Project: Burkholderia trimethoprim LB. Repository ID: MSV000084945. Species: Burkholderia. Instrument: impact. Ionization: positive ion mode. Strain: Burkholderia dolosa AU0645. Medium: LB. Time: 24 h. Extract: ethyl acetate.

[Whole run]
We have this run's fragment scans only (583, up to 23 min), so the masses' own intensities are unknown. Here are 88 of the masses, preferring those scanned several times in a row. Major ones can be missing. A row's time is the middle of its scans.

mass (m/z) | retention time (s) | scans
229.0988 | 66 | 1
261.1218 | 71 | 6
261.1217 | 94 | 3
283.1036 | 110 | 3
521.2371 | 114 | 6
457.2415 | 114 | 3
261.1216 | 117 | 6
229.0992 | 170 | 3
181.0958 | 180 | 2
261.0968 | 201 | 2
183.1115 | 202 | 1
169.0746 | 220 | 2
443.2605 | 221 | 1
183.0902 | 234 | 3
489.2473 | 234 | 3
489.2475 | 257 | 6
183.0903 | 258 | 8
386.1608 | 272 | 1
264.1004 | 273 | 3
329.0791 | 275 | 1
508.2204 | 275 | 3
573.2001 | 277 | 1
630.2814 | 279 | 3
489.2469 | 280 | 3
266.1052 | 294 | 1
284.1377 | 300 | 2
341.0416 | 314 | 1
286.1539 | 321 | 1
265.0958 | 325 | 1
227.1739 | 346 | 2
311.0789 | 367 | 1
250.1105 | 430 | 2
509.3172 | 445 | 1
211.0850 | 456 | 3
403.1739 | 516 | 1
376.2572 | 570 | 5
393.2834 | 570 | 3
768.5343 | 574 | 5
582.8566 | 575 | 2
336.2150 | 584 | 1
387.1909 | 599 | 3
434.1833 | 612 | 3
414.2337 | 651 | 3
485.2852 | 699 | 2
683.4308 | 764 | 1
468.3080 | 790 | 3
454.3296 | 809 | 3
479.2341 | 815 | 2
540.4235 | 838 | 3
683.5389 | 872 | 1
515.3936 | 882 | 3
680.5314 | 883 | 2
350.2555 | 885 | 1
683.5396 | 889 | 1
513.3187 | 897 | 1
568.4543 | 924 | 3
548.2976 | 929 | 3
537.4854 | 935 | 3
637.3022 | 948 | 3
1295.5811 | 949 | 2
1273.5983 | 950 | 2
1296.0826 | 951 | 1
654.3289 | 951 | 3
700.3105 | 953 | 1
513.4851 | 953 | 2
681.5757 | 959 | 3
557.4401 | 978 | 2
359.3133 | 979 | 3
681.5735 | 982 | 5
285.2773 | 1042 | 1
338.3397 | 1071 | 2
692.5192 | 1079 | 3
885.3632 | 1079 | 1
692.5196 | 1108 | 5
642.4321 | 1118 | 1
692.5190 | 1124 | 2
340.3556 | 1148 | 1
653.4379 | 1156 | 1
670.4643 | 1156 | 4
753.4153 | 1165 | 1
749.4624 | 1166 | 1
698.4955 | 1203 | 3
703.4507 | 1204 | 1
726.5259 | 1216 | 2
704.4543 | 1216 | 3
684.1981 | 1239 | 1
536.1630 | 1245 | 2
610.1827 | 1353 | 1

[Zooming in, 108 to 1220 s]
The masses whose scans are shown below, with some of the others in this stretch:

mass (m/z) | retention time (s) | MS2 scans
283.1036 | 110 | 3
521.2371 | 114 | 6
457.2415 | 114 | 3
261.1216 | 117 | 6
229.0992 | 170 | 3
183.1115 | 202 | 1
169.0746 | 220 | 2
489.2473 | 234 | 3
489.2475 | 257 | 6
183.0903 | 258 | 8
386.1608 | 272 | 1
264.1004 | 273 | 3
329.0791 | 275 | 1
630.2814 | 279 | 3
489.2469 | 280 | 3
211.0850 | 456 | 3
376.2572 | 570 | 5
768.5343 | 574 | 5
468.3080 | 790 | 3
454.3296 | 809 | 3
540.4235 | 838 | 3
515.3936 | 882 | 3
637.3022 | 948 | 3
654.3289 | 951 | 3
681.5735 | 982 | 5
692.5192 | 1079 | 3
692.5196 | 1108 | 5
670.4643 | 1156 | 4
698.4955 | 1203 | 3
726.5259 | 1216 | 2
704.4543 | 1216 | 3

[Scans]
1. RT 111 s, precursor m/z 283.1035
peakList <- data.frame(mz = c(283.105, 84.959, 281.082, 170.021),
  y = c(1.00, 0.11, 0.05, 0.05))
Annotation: Best ion formula, uncertain: C14H16N2NaO3+. A better scan would help confirm this.

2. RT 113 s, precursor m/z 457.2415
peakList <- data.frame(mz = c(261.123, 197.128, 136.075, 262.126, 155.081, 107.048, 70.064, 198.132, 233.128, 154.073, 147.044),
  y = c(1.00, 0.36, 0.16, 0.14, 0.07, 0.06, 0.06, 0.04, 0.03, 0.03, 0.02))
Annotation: Tentatively Mabetailiamide, CC(C)C1NC(=O)C2CCCN2C(=O)C(Cc2ccc(O)cc2)NC(=O)C2CCCN2C1=O or a related isomer (C24H32N4O5, [M+H]+).
Peak formulas, by exact mass:
261.123: C14H17N2O3+
197.128: C10H17N2O2+
155.081: C7H11N2O2+
136.075: C8H10NO+
107.048: C7H7O+
70.064: C4H8N+

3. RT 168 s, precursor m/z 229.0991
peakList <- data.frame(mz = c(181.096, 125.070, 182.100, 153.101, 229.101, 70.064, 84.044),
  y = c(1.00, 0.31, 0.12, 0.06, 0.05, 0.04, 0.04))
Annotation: Tentatively cyclo(methionylpropyl), CSCCC1NC(=O)C2CCCN2C1=O or a related isomer (C10H16N2O2S, [M+H]+).
Peak formulas, by exact mass:
229.101: C10H17N2O2S+ precursor
181.096: C9H13N2O2+ (CH4S lost)
153.101: C8H13N2O+ (C2H4OS lost)
125.070: C6H9N2O+
70.064: C4H8N+

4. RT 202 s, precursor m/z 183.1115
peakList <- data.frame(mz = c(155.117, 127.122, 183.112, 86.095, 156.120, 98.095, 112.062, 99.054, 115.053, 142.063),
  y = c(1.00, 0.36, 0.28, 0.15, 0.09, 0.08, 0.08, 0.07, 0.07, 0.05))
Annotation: Likely formula C9H14N2O2 ([M+H]+, ion C9H15N2O2+).
Peak formulas, by exact mass:
183.112: C9H15N2O2+ precursor
155.117: C8H15N2O+ (CO lost)
127.122: C7H15N2+ (C2O2 lost)
99.054: C4H7N2O+ (C5H8O lost)
98.095: C6H12N+ (C3H3NO2 lost)
86.095: C5H12N+ (C4H3NO2 lost)
Structure candidates for C9H14N2O2 [M+H]+, most likely first:
Cyclo(dehydroala-Leu), C=C1NC(=O)C(CC(C)C)NC1=O 0.25
Brevibactin B, CC=C1NC(=O)C(C(C)C)NC1=O 0.04
none of these 0.71

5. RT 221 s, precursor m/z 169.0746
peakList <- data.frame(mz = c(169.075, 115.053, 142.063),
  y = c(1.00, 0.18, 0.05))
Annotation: Tentatively Norharman, c1ccc2c(c1)[nH]c1cnccc12 (C11H8N2, [M+H]+).
Peak formulas, by exact mass:
169.075: C11H9N2+ precursor
115.053: C9H7+ (C2H2N2 lost)
Structure candidates for C11H8N2 [M+H]+, most likely first:
Norharman, c1ccc2c(c1)[nH]c1cnccc12 0.54
5-Carboline, c1ccc2c(c1)[nH]c1ccncc12 0.04
none of these 0.42

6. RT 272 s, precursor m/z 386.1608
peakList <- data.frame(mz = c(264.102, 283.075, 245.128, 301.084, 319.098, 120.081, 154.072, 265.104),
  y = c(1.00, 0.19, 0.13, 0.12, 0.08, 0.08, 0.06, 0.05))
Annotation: Small ions: 120.081 C8H10N+. Ranked ion formulas (unconfirmed): C21H25ClN3O2+ 0.50.

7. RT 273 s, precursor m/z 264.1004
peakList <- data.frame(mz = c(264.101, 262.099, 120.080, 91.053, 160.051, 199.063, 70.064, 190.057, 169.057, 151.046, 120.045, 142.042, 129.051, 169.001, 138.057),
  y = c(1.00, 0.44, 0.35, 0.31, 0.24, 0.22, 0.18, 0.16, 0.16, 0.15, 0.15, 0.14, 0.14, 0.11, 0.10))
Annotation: Small ions: 120.080 C8H10N+, 91.053 C7H7+, 70.064 C4H8N+. Possible markers: 120.080 (phenylalanine immonium), 91.053 (benzyl or tropylium), 70.064 (proline immonium).

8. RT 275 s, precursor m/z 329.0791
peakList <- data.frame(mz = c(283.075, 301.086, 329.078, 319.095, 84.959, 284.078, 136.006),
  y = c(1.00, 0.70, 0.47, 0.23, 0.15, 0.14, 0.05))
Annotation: Best ion formula, uncertain: C21H13O4+.
Peak formulas, by exact mass:
329.078: C21H13O4+ precursor
301.086: C20H13O3+ (CO lost)
283.075: C20H11O2+ (CH2O2 lost)

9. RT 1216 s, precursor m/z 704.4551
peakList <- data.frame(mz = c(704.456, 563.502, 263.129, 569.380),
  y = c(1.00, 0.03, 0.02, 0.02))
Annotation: Best ion formula, uncertain: C42H64NaO7+. The selected precursor is its M+1 isotope peak.

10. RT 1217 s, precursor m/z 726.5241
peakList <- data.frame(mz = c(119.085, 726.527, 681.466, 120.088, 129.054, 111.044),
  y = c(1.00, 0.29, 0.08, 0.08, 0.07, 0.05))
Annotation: Small ions: 129.054 C6H9O3+, 119.085 C9H11+.

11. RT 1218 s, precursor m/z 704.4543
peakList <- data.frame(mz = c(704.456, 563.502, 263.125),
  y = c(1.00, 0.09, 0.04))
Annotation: Best ion formula, uncertain: C42H64NaO7+. The selected precursor is its M+1 isotope peak.

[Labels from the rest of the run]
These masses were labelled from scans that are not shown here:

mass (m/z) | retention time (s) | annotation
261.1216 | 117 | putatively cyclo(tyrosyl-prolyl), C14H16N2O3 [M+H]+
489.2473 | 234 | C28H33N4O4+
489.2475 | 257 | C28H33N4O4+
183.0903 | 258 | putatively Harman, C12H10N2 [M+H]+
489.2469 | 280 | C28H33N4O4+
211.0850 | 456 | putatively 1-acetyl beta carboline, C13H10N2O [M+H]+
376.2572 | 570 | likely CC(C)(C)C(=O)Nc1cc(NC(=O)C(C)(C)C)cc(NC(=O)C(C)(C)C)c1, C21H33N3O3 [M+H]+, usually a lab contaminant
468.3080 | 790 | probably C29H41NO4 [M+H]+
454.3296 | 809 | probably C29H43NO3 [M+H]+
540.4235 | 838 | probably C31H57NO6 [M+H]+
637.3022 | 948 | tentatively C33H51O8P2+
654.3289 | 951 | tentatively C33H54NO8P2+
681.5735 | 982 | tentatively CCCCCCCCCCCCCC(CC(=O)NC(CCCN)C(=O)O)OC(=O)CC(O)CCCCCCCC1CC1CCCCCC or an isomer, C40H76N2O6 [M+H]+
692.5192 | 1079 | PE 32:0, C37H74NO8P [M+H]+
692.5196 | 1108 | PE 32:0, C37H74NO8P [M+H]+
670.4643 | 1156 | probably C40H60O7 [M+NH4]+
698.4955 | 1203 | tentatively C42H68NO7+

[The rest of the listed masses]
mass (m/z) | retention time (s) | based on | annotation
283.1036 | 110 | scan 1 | tentatively C14H16N2NaO3+
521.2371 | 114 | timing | probably [2M+H]+ of the molecule that gives 261.1216 (putatively cyclo(tyrosyl-prolyl))
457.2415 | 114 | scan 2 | tentatively Mabetailiamide or an isomer, C24H32N4O5 [M+H]+
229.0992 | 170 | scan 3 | tentatively cyclo(methionylpropyl) or an isomer, C10H16N2O2S [M+H]+
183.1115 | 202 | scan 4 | probably C9H14N2O2 [M+H]+
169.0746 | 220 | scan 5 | tentatively Norharman, C11H8N2 [M+H]+
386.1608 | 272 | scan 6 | unknown
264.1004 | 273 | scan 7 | unknown
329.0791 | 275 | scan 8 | tentatively C21H13O4+
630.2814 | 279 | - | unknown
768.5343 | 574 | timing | probably [2M+NH4]+ of the molecule that gives 376.2572 (C21H33N3O3), usually a lab contaminant
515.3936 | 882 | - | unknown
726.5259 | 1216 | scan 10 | unknown
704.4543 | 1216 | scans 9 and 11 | perhaps an isotope peak of C42H64NaO7+

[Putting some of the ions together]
- At 117 s, 2 masses probably come from one molecule, putatively cyclo(tyrosyl-prolyl) (C14H16N2O3): 261.1216 [M+H]+ and 521.2371 [2M+H]+.
- At 570 s, 2 masses probably come from one molecule, likely CC(C)(C)C(=O)Nc1cc(NC(=O)C(C)(C)C)cc(NC(=O)C(C)(C)C)c1 (C21H33N3O3), usually a lab contaminant: 376.2572 [M+H]+ and 768.5343 [2M+NH4]+.